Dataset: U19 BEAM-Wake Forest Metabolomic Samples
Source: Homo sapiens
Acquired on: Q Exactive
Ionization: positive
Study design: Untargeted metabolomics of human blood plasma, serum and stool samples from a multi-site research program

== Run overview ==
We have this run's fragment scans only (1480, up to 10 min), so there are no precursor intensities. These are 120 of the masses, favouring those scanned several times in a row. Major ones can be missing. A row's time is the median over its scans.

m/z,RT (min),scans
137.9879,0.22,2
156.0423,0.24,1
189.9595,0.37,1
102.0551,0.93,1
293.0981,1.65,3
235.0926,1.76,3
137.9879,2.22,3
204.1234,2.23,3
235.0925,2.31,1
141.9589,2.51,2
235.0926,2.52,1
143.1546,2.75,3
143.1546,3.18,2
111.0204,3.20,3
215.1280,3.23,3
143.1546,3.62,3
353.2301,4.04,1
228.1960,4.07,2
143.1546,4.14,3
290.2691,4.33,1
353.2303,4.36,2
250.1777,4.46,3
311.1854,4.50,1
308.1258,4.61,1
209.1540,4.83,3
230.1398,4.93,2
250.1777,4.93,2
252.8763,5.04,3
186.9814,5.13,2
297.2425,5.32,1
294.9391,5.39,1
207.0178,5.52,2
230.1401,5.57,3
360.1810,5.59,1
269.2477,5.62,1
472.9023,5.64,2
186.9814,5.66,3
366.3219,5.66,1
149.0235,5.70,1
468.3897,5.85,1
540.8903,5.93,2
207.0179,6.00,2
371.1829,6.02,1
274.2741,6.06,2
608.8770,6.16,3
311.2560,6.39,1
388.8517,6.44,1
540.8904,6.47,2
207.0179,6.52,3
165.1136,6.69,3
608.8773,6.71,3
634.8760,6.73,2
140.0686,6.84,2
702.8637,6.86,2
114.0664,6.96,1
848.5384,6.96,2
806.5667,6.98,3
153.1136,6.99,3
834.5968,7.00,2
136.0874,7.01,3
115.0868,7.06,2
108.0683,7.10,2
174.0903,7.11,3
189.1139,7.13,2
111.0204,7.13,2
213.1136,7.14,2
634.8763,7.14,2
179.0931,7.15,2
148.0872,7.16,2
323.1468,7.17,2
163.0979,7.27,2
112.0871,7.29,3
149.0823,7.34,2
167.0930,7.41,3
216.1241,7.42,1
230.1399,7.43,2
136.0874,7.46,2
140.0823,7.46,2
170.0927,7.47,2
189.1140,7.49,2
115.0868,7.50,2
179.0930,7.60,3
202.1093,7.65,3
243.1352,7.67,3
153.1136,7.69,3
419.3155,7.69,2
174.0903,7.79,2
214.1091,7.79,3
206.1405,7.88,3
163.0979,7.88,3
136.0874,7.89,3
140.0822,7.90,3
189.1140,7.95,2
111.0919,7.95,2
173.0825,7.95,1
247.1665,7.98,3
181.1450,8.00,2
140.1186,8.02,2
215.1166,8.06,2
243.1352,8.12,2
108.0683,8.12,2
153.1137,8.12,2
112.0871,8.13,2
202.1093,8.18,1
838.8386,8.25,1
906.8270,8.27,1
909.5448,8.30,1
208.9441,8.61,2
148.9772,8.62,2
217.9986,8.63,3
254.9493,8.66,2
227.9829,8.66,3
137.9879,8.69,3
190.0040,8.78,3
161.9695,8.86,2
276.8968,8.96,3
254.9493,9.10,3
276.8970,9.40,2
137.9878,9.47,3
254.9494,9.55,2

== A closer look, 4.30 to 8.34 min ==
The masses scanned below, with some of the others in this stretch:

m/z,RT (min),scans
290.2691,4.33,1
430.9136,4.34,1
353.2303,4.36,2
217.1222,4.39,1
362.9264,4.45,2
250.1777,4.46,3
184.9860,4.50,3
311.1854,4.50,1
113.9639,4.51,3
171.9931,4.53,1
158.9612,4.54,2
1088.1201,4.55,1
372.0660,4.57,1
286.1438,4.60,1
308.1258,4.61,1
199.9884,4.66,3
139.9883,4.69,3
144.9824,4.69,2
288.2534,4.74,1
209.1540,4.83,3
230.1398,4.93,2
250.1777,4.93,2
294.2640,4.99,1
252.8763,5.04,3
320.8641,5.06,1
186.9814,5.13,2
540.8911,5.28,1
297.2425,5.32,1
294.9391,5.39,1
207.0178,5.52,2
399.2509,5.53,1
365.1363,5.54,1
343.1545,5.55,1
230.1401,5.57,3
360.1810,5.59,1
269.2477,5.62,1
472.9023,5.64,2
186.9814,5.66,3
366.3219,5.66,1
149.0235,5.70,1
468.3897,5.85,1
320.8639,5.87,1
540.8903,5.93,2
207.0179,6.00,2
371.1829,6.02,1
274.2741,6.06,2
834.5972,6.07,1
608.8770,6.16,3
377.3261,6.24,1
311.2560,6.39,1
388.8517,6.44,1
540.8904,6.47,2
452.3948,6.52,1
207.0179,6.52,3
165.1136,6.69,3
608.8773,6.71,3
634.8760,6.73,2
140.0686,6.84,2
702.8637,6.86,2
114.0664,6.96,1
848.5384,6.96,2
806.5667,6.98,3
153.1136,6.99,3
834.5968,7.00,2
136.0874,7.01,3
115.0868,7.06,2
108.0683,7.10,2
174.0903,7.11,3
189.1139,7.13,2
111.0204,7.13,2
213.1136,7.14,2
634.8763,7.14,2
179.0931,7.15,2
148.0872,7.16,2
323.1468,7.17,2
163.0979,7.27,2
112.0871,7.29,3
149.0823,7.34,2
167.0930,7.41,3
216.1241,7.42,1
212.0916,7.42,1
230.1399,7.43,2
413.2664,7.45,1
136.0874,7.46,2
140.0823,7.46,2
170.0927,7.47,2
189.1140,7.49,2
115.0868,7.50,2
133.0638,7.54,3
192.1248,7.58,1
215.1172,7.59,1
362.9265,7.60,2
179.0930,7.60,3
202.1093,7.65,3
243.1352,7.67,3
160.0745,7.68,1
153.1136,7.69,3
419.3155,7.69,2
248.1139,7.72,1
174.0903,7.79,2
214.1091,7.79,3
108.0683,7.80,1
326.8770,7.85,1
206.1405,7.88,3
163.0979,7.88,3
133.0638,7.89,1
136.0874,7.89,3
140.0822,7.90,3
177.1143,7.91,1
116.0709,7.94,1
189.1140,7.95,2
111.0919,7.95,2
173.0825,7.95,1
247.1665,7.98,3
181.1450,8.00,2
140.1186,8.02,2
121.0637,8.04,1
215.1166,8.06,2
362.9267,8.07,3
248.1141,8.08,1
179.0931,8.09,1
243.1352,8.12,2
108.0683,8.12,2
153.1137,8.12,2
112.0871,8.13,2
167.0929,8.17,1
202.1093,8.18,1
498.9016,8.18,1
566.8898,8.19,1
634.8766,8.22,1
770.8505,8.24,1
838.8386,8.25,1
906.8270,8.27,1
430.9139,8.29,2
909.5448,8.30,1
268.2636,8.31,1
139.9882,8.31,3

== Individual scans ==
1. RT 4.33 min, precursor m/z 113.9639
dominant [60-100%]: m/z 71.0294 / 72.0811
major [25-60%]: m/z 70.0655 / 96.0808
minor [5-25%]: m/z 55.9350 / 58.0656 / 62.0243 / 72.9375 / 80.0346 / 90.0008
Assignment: Not annotated.

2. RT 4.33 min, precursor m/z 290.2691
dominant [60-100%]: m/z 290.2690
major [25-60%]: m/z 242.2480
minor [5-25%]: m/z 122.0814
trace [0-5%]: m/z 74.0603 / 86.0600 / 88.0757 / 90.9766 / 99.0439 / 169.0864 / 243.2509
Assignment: C16H36NO3+; most likely C16H35NO3 as [M+H]+. No structure assigned. (p = 0.87). Likely class: Organonitrogen compounds.
Assigned peaks:
74.0603 = C3H8NO+
86.0600 = C4H8NO+
88.0757 = C4H10NO+
99.0439 = C5H7O2+
122.0814 = C4H12NO3+
242.2480 = C15H32NO+ loss of CH4O2
290.2690 = C16H36NO3+ (precursor)
Ranked candidates for C16H35NO3 [M+H]+:
N,N-bis(2-hydroxyethyl)dodecan-1-amine oxide, CCCCCCCCCCCC[N+]([O-])(CCO)CCO, p=0.49
other, p=0.51

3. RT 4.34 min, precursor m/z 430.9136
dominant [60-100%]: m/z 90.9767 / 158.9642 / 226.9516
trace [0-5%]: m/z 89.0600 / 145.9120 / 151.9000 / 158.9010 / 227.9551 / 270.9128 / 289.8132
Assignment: Reads as salt cluster ion. (p = 0.84)

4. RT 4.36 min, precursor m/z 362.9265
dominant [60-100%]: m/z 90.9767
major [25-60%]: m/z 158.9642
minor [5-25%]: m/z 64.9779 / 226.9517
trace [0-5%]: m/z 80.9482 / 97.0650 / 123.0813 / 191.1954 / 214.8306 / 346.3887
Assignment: Reads as salt cluster ion. (p = 0.94)

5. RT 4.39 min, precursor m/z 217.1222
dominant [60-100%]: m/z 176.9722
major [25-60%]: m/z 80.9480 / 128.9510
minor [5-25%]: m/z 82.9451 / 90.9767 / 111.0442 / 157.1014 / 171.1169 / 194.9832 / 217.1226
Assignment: Ion formula C14H17O2+; adduct and structure open. This ion alone may not settle the call. Much of the strong signal is not assigned to this ion.

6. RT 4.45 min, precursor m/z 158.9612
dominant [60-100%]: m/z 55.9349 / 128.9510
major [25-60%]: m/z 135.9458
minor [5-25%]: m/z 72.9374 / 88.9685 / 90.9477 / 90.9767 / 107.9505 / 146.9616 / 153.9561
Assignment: Reads as inorganic or metal-containing ion. (p = 0.80)

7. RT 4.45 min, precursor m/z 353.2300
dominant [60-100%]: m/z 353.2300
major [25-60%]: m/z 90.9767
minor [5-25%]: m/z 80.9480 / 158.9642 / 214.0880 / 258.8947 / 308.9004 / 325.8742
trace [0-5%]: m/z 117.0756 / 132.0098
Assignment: Tentative composition C18H34NaO5+. A better scan would help confirm this.

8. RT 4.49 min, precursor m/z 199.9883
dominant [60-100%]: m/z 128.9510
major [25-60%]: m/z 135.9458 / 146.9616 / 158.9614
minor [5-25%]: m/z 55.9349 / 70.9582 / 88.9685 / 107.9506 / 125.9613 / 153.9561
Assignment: Reads as inorganic or metal-containing ion. (p = 0.80)

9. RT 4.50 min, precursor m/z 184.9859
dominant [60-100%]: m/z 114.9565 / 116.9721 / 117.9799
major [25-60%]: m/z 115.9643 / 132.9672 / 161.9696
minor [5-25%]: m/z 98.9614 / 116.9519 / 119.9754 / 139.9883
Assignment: Reads as inorganic or metal-containing ion. (p = 0.80)

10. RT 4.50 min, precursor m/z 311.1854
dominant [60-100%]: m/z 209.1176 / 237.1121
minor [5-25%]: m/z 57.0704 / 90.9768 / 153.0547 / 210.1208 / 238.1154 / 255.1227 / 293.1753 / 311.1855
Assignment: C17H27O5+; most likely C17H26O5 as [M+H]+. No structure assigned. (p = 0.81).
Assigned peaks:
57.0704 = C4H9+
153.0547 = C8H9O3+
209.1176 = C12H17O3+
237.1121 = C13H17O4+ loss of C4H10O
255.1227 = C13H19O5+ loss of C4H8
293.1753 = C17H25O4+ loss of H2O
311.1855 = C17H27O5+ (precursor)

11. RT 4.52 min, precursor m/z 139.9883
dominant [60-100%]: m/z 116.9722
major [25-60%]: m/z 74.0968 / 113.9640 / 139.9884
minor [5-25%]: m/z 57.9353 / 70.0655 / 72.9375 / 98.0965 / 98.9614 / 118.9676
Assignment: Reads as inorganic or metal-containing ion. (p = 0.80)

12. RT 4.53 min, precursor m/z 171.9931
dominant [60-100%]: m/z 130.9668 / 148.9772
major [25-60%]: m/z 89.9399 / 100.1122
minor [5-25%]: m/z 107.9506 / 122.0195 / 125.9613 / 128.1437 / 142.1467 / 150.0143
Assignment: Reads as inorganic or metal-containing ion. (p = 0.80)

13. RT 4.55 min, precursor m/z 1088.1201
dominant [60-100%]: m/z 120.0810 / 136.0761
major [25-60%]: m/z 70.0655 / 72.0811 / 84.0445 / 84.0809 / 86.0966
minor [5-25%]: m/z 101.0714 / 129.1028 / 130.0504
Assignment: Not annotated.

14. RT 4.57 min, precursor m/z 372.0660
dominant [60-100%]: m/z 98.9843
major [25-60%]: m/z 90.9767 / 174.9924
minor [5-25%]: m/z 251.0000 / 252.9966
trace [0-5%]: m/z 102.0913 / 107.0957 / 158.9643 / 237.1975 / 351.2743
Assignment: Reads as inorganic or metal-containing ion. A better scan would help confirm this. (p = 0.78)

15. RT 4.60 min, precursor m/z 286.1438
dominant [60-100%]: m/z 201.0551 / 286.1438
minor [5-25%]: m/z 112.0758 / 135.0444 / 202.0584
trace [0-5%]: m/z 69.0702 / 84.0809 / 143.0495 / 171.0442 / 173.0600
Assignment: Putatively Piperine (C17H19NO3, [M+H]+): O=C(C=CC=Cc1ccc2c(c1)OCO2)N1CCCCC1.
Assigned peaks:
69.0702 = C5H9+
84.0809 = C5H10N+ tetrahydropyridinium (piperidine type)
112.0758 = C6H10NO+ (piece *C(=O)N1CCCCC1)
135.0444 = C8H7O2+
143.0495 = C10H7O+
171.0442 = C11H7O2+
173.0600 = C11H9O2+ (piece *C=CC=Cc1ccc2c(c1)OCO2)
201.0551 = C12H9O3+ (piece *C(=O)C=CC=Cc1ccc2c(c1)OCO2)
286.1438 = C17H20NO3+ (precursor)

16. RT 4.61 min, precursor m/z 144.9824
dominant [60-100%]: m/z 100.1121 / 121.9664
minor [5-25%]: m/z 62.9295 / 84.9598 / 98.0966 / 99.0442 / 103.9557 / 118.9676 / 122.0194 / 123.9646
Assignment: Reads as inorganic or metal-containing ion. A better scan would help confirm this. (p = 0.78)

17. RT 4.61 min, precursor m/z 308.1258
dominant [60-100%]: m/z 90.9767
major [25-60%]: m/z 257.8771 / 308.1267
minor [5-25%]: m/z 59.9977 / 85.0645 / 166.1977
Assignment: Appears at about the same time as scan 15, and the two masses fit one molecule, C17H19NO3, as [M+H]+ there and [M+Na]+ here. The ion is then C17H19NNaO3+.

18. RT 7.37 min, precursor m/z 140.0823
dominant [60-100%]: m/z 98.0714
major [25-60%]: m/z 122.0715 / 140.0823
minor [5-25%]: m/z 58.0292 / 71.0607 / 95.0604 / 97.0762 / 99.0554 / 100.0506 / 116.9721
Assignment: C6H10N3O+; most likely C6H9N3O as [M+H]+. No structure assigned. (p = 0.85).
Assigned peaks:
58.0292 = C2H4NO+ loss of C4H6N2
71.0607 = C3H7N2+ loss of C3H3NO
95.0604 = C5H7N2+ loss of CH3NO
97.0762 = C5H9N2+ loss of HNCO
98.0714 = C4H8N3+ loss of C2H2O
99.0554 = C4H7N2O+ loss of C2H3N
100.0506 = C3H6N3O+ loss of C3H4
122.0715 = C6H8N3+ loss of H2O
140.0823 = C6H10N3O+ (precursor)

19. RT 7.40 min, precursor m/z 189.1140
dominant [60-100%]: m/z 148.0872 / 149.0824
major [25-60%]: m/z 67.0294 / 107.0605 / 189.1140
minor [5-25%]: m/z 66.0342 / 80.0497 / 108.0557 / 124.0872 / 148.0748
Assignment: Tentative composition C10H13N4+. (p = 0.69).
Assigned peaks:
66.0342 = C4H4N+
67.0294 = C3H3N2+
80.0497 = C5H6N+
107.0605 = C6H7N2+ loss of C4H6N2
108.0557 = C5H6N3+ loss of C5H7N
124.0872 = C6H10N3+ loss of C4H3N
148.0748 = C7H8N4+•
148.0872 = C8H10N3+ loss of C2H3N
149.0824 = C7H9N4+ loss of C3H4
189.1140 = C10H13N4+ (precursor)

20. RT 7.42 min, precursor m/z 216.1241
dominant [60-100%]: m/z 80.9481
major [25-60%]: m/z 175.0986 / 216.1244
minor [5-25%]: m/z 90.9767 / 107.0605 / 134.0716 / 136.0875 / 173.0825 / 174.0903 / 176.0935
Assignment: Tentative composition C11H14N5+. This spectrum alone may not be enough to confirm it.

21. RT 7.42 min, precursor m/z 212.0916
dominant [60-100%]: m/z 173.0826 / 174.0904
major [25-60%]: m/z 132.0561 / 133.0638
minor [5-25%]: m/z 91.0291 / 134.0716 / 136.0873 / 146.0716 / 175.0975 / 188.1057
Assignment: Tentative composition C9H11N5Na+. This ion alone may not settle the call. (p = 0.78).
Assigned peaks:
91.0291 = C5H3N2+
132.0561 = C7H6N3+ loss of C2H5N2Na
133.0638 = C7H7N3+•
134.0716 = C7H8N3+ loss of C2H3N2Na
136.0873 = C7H10N3+ loss of C2HN2Na
146.0716 = C8H8N3+ loss of CH3N2Na
173.0826 = C9H9N4+ loss of H2NNa
174.0904 = C9H10N4+•
175.0975 = C9H11N4+ loss of NNa

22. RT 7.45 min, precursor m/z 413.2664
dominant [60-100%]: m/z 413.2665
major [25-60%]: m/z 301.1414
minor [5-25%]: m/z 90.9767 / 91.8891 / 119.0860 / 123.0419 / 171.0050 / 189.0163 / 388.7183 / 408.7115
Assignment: [M+Na]+ of C24H38O4; a weak lead is Diisooctyl phthalate, CC(C)CCCCCOC(=O)c1ccccc1C(=O)OCCCCCC(C)C or something close to it.

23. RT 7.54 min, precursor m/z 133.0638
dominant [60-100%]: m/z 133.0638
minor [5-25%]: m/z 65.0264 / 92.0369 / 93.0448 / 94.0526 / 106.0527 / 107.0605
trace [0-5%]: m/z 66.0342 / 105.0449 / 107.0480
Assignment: Precursor loses HCN to 106.0527.

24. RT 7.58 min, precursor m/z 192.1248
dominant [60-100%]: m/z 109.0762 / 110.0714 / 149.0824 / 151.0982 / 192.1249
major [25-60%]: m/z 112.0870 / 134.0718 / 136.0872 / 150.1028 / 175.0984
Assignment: Tentative composition C9H14N5+. (p = 0.88).
Assigned peaks:
109.0762 = C6H9N2+ loss of C3H5N3
110.0714 = C5H8N3+ loss of C4H6N2
112.0870 = C5H10N3+ loss of C4H4N2
134.0718 = C7H8N3+ loss of C2H6N2
136.0872 = C7H10N3+ loss of C2H4N2
149.0824 = C7H9N4+ loss of C2H5N
150.1028 = C8H12N3+ loss of CH2N2
151.0982 = C7H11N4+ loss of C2H3N
175.0984 = C9H11N4+ loss of NH3
192.1249 = C9H14N5+ (precursor)

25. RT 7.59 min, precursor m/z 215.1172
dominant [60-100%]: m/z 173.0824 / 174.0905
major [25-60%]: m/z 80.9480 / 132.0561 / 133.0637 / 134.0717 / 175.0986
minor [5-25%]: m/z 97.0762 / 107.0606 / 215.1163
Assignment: Unknown.

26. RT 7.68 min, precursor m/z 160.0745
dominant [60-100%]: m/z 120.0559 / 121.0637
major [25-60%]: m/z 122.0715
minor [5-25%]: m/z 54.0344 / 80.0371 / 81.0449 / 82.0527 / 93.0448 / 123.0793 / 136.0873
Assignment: No annotation.

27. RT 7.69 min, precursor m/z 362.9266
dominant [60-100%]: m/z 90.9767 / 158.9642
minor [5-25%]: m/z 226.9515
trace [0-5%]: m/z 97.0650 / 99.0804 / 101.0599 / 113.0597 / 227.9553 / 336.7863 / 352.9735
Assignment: Reads as salt cluster ion. (p = 0.80)

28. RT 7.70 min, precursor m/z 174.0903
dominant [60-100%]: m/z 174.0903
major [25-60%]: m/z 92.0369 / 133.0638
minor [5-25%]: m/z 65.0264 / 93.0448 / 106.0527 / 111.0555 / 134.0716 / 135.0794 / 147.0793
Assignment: Precursor loses HCN to 147.0793.

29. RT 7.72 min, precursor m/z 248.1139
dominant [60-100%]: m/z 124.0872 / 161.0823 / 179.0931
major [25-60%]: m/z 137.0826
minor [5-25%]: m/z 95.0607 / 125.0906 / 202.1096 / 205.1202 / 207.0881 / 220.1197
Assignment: Tentative composition C11H14N5O2+. (p = 0.61).
Assigned peaks:
95.0607 = C5H7N2+
124.0872 = C6H10N3+
137.0826 = C6H9N4+
161.0823 = C8H9N4+ loss of C3H5NO2
179.0931 = C8H11N4O+ loss of C3H3NO
202.1096 = C10H12N5+ loss of CH2O2
207.0881 = C9H11N4O2+ loss of C2H3N
220.1197 = C10H14N5O+ loss of CO

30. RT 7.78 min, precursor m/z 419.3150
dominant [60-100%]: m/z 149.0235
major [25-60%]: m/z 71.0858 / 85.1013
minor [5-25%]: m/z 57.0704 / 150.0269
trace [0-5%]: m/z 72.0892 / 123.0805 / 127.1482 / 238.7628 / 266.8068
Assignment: Formula candidates: C26H43O4+ 0.71. If C26H43O4+: peaks explained: 149.0235 C8H5O3+, 85.1013 C6H13+, 71.0858 C5H11+, 57.0704 C4H9+. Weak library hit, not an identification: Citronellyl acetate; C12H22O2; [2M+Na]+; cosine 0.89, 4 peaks.

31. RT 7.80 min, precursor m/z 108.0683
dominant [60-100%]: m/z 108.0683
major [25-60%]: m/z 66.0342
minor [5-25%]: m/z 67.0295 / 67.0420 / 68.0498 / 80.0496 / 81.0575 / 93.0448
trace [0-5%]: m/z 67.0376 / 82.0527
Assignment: Precursor loses HCN to 81.0575.

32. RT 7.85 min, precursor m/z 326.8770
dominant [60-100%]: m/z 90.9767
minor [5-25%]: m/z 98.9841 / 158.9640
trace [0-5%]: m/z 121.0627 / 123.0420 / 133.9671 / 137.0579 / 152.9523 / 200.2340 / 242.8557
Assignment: Reads as inorganic or metal-containing ion. (p = 0.80)

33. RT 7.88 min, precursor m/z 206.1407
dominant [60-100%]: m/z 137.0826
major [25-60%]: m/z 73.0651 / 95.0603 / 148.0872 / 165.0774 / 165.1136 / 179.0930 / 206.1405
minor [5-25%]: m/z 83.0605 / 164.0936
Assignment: Tentative composition C10H16N5+. (p = 0.68).
Assigned peaks:
83.0605 = C4H7N2+
95.0603 = C5H7N2+
137.0826 = C6H9N4+ loss of C4H7N
148.0872 = C8H10N3+ loss of C2H6N2
164.0936 = C7H10N5+ loss of C3H6
165.1136 = C8H13N4+ loss of C2H3N
206.1405 = C10H16N5+ (precursor)

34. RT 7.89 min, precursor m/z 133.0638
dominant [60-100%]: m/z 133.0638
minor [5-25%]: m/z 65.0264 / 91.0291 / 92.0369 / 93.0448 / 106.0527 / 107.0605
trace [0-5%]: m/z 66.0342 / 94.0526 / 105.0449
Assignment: Precursor loses HCN to 106.0527.

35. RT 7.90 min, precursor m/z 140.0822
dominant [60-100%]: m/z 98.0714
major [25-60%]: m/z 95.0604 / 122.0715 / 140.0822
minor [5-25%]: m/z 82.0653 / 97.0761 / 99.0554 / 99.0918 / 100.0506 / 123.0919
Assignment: C6H10N3O+; most likely C6H9N3O as [M+H]+. No structure assigned. (p = 0.84).
Assigned peaks:
82.0653 = C5H8N+ loss of CH2N2O
95.0604 = C5H7N2+ loss of CH3NO
97.0761 = C5H9N2+ loss of HNCO
98.0714 = C4H8N3+ loss of C2H2O
99.0554 = C4H7N2O+ loss of C2H3N
100.0506 = C3H6N3O+ loss of C3H4
122.0715 = C6H8N3+ loss of H2O
140.0822 = C6H10N3O+ (precursor)

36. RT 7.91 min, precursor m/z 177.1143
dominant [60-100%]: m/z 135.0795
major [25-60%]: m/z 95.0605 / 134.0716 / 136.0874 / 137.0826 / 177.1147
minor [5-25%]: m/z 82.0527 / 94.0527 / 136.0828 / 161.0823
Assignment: Tentative composition C9H13N4+. A better scan would help confirm this. (p = 0.70).
Assigned peaks:
94.0527 = C5H6N2+•
95.0605 = C5H7N2+ loss of C4H6N2
134.0716 = C7H8N3+ loss of C2H5N
135.0795 = C7H9N3+•
136.0874 = C7H10N3+ loss of C2H3N
137.0826 = C6H9N4+ loss of C3H4
161.0823 = C8H9N4+ loss of CH4
177.1147 = C9H13N4+ (precursor)

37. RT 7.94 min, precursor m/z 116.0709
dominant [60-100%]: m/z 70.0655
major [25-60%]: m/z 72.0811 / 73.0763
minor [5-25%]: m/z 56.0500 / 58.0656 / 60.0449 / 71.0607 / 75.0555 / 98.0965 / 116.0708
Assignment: Likely Proline, O=C(O)C1CCCN1 (C5H9NO2, [M+H]+). (p = 0.70).
Assigned peaks:
56.0500 = C3H6N+ loss of C2H4O2
58.0656 = C3H8N+ loss of C2H2O2
60.0449 = C2H6NO+ loss of C3H4O
70.0655 = C4H8N+ pyrrolinium (proline/pyrrolidine immonium)
72.0811 = C4H10N+ loss of CO2
116.0708 = C5H10NO2+ (precursor)
Ranked candidates for C5H9NO2 [M+H]+:
Proline, O=C(O)C1CCCN1, p=0.70
2-(prop-1-enylamino)acetic acid, CC=CNCC(=O)O, p=0.05
other, p=0.25

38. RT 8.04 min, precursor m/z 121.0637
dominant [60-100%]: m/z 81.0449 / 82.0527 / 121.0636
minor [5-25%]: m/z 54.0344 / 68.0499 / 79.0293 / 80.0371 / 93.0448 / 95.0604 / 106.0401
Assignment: No confident match or formula.

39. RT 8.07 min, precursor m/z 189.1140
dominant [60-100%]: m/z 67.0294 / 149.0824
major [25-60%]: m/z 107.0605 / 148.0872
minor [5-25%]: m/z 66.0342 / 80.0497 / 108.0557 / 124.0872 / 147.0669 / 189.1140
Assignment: Tentative composition C10H13N4+. A better scan would help confirm this. (p = 0.51).
Assigned peaks:
66.0342 = C4H4N+
67.0294 = C3H3N2+
80.0497 = C5H6N+
107.0605 = C6H7N2+ loss of C4H6N2
108.0557 = C5H6N3+ loss of C5H7N
124.0872 = C6H10N3+ loss of C4H3N
147.0669 = C7H7N4+ loss of C3H6
148.0872 = C8H10N3+ loss of C2H3N
149.0824 = C7H9N4+ loss of C3H4
189.1140 = C10H13N4+ (precursor)

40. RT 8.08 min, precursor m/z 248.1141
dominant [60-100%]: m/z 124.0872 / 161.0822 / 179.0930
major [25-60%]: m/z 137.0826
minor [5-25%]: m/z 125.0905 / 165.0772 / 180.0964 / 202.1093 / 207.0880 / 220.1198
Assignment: Tentative composition C11H14N5O2+. (p = 0.61).
Assigned peaks:
124.0872 = C6H10N3+
137.0826 = C6H9N4+
161.0822 = C8H9N4+ loss of C3H5NO2
165.0772 = C7H9N4O+ loss of C4H5NO
179.0930 = C8H11N4O+ loss of C3H3NO
202.1093 = C10H12N5+ loss of CH2O2
207.0880 = C9H11N4O2+ loss of C2H3N
220.1198 = C10H14N5O+ loss of CO

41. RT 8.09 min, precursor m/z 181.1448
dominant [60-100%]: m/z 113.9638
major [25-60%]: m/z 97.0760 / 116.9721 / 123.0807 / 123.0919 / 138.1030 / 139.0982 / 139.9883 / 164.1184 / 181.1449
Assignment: Ion formula C9H17N4+; adduct and structure open. This ion alone may not settle the call. (p = 0.95).
Assigned peaks:
97.0760 = C5H9N2+ loss of C4H8N2
123.0919 = C7H11N2+ loss of C2H6N2
138.1030 = C7H12N3+ loss of C2H5N
139.0982 = C6H11N4+ loss of C3H6
164.1184 = C9H14N3+ loss of NH3
181.1449 = C9H17N4+ (precursor)

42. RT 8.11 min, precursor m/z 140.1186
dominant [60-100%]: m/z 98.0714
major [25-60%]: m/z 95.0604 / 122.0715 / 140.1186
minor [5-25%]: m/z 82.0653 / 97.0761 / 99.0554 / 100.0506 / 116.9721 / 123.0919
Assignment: C7H14N3+; most likely C7H13N3 as [M+H]+. No structure assigned. (p = 0.87).
Assigned peaks:
82.0653 = C5H8N+ loss of C2H6N2
95.0604 = C5H7N2+ loss of C2H7N
97.0761 = C5H9N2+ loss of C2H5N
98.0714 = C4H8N3+ loss of C3H6
123.0919 = C7H11N2+ loss of NH3
140.1186 = C7H14N3+ (precursor)

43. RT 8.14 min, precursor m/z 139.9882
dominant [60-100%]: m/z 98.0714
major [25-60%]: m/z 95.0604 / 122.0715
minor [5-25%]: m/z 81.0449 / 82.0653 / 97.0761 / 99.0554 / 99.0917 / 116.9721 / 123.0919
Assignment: Reads as inorganic or metal-containing ion. A better scan would help confirm this. (p = 0.70)

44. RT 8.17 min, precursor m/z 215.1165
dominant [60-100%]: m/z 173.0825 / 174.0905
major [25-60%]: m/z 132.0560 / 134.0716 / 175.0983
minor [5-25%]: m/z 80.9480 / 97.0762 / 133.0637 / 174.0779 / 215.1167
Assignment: No annotation.

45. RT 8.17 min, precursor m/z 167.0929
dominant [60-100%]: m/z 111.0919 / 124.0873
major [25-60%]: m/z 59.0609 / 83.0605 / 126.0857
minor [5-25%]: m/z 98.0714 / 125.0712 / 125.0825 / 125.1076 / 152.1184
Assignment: C7H11N4O+; most likely C7H10N4O as [M+H]+. No structure assigned. A better scan would help confirm this. (p = 0.89).
Assigned peaks:
59.0609 = C2H7N2+
83.0605 = C4H7N2+ loss of C3H4N2O
98.0714 = C4H8N3+ loss of C3H3NO
111.0919 = C6H11N2+ loss of CN2O
124.0873 = C6H10N3+ loss of HNCO
125.0712 = C6H9N2O+ loss of CH2N2
125.0825 = C5H9N4+ loss of C2H2O
Ranked candidates for C7H10N4O [M+H]+:
CC(=O)Nc1nc(C)nc(C)n1 (in silico), p=0.06
CC(=O)Nc1nnc(C)c(C)n1 (in silico), p=0.05
N-[6-(methylamino)pyrimidin-4-yl]acetamide, CNc1cc(NC(C)=O)ncn1, p=0.04
other, p=0.85

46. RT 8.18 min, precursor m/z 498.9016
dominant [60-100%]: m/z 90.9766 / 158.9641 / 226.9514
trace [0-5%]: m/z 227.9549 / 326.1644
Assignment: Reads as salt cluster ion. (p = 0.96)

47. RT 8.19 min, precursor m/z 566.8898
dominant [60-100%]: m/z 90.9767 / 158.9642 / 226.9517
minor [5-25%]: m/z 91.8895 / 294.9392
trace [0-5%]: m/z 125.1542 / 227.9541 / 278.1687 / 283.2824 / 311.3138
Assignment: Reads as salt cluster ion. (p = 0.80)

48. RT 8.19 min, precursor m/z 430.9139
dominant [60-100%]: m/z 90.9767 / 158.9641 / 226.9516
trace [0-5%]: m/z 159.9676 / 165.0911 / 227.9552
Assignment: Reads as salt cluster ion. (p = 0.84)

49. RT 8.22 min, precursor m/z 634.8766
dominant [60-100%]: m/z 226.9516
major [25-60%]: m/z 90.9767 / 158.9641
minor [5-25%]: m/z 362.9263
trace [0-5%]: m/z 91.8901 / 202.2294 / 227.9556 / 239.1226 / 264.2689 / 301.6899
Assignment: Reads as salt cluster ion. (p = 0.80)

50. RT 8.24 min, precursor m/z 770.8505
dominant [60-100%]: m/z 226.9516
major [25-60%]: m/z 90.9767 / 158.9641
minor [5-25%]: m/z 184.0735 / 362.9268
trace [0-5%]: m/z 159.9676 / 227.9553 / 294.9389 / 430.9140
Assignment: Reads as salt cluster ion. A better scan would help confirm this. (p = 0.83)

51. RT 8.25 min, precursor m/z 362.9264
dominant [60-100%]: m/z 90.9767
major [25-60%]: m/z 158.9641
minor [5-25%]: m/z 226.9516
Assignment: Reads as salt cluster ion. (p = 0.94)

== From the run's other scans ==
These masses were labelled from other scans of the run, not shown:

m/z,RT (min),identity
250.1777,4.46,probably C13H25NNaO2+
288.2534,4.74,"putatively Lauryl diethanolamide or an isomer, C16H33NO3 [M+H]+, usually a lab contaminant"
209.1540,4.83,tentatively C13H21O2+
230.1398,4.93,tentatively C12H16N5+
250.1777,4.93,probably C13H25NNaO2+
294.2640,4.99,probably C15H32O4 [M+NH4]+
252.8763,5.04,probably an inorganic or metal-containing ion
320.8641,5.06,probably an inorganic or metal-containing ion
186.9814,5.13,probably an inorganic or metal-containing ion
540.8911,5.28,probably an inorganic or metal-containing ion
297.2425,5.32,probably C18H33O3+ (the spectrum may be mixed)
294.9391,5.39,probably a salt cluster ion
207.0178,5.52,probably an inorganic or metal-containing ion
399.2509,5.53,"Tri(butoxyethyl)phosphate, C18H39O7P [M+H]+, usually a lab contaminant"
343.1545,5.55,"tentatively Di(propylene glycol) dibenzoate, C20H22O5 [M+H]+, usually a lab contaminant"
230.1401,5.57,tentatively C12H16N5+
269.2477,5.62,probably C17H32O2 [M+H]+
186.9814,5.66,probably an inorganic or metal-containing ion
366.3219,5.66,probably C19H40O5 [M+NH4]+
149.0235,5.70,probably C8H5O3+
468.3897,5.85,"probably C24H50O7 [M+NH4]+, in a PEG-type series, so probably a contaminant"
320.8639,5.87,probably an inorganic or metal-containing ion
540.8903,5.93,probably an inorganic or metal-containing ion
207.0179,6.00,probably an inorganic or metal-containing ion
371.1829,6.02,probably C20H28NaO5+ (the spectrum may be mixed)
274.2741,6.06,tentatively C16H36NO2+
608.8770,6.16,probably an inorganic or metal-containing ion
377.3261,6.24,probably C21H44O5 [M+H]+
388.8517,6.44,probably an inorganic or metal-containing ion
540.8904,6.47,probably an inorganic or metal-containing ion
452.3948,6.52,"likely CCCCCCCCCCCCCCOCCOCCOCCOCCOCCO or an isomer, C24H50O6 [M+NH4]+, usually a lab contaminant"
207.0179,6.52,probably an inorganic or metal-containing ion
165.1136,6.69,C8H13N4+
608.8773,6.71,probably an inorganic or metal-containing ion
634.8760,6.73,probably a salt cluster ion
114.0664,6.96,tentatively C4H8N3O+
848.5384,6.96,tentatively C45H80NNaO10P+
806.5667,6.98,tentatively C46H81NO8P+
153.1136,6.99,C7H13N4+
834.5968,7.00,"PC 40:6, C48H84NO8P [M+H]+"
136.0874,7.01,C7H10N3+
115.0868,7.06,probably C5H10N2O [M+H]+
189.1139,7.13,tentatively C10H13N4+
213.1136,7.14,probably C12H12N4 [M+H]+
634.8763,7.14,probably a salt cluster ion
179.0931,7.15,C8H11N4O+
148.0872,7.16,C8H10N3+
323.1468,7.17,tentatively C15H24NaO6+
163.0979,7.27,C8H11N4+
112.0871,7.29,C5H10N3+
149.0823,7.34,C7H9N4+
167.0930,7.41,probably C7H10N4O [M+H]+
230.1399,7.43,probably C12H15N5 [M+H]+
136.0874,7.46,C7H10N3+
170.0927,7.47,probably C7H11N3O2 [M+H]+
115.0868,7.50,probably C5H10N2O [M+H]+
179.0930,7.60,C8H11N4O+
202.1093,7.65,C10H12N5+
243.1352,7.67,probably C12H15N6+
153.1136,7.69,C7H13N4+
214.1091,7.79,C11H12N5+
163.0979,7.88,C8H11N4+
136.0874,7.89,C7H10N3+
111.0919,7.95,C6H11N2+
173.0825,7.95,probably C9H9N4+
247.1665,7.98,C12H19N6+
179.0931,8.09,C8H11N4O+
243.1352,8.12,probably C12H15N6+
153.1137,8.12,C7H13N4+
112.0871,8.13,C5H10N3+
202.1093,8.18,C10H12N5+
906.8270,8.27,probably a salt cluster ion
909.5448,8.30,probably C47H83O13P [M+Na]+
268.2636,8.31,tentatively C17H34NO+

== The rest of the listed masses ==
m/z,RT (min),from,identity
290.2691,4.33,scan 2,probably C16H35NO3 [M+H]+
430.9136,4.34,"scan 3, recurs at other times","probably a salt cluster ion (perhaps background, or a peak's tail)"
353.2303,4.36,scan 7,tentatively C18H34NaO5+
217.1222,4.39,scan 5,probably C14H17O2+ (the spectrum may be mixed)
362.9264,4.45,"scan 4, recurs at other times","probably a salt cluster ion (perhaps background, or a peak's tail)"
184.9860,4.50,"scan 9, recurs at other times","probably an inorganic or metal-containing ion (perhaps background, or a peak's tail)"
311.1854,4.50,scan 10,probably C17H26O5 [M+H]+
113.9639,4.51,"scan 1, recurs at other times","no label (perhaps background, or a peak's tail)"
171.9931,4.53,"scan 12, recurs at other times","probably an inorganic or metal-containing ion (perhaps background, or a peak's tail)"
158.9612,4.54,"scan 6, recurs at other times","probably an inorganic or metal-containing ion (perhaps background, or a peak's tail)"
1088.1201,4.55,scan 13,no label
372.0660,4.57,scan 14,probably an inorganic or metal-containing ion
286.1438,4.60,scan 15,"putatively Piperine, C17H19NO3 [M+H]+"
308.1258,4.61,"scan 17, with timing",probably [M+Na]+ of the molecule that gives 286.1438 (putatively Piperine)
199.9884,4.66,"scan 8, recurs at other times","probably an inorganic or metal-containing ion (perhaps background, or a peak's tail)"
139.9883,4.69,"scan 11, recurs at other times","probably an inorganic or metal-containing ion (perhaps background, or a peak's tail)"
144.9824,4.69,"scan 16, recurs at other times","probably an inorganic or metal-containing ion (perhaps background, or a peak's tail)"
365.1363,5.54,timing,"probably [M+Na]+ of the molecule that gives 343.1545 (tentatively Di(propylene glycol) dibenzoate), usually a lab contaminant"
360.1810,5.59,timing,"probably [M+NH4]+ of the molecule that gives 343.1545 (tentatively Di(propylene glycol) dibenzoate), usually a lab contaminant"
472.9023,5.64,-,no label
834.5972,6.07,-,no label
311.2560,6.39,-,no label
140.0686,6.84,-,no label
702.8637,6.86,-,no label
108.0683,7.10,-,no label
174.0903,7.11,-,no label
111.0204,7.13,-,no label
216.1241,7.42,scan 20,tentatively C11H14N5+
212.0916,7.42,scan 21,tentatively C9H11N5Na+
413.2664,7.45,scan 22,"tentatively Diisooctyl phthalate or an isomer, C24H38O4 [M+Na]+, usually a lab contaminant"
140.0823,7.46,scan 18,probably C6H9N3O [M+H]+
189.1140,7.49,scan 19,tentatively C10H13N4+
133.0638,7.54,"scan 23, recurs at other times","no label (perhaps background, or a peak's tail)"
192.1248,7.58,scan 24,tentatively C9H14N5+
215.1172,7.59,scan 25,no label
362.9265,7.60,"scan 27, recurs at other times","probably a salt cluster ion (perhaps background, or a peak's tail)"
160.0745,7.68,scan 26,no label
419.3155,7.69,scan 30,no label
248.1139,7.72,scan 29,tentatively C11H14N5O2+
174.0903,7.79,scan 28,no label
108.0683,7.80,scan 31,no label
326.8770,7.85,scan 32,probably an inorganic or metal-containing ion
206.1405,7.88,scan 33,tentatively C10H16N5+
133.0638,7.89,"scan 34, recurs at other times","no label (perhaps background, or a peak's tail)"
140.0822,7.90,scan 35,probably C6H9N3O [M+H]+
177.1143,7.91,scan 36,tentatively C9H13N4+
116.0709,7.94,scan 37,"likely Proline, C5H9NO2 [M+H]+"
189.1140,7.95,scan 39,tentatively C10H13N4+
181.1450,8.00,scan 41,probably C9H17N4+
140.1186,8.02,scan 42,probably C7H13N3 [M+H]+
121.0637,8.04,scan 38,no label
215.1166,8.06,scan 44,no label
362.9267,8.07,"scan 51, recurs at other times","probably a salt cluster ion (perhaps background, or a peak's tail)"
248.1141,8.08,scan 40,tentatively C11H14N5O2+
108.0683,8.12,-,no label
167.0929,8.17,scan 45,probably C7H10N4O [M+H]+
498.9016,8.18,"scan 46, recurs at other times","probably a salt cluster ion (perhaps background, or a peak's tail)"
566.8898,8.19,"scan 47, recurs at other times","probably a salt cluster ion (perhaps background, or a peak's tail)"
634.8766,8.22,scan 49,probably a salt cluster ion
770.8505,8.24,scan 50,probably a salt cluster ion
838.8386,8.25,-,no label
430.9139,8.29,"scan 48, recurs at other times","probably a salt cluster ion (perhaps background, or a peak's tail)"
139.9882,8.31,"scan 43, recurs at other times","probably an inorganic or metal-containing ion (perhaps background, or a peak's tail)"

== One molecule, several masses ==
- At 4.60 min, 2 masses probably come from one molecule, putatively Piperine (C17H19NO3): 286.1438 [M+H]+ and 308.1258 [M+Na]+.
- At 5.55 min, 3 masses probably come from one molecule, tentatively Di(propylene glycol) dibenzoate (C20H22O5), usually a lab contaminant: 343.1545 [M+H]+, 365.1363 [M+Na]+ and 360.1810 [M+NH4]+.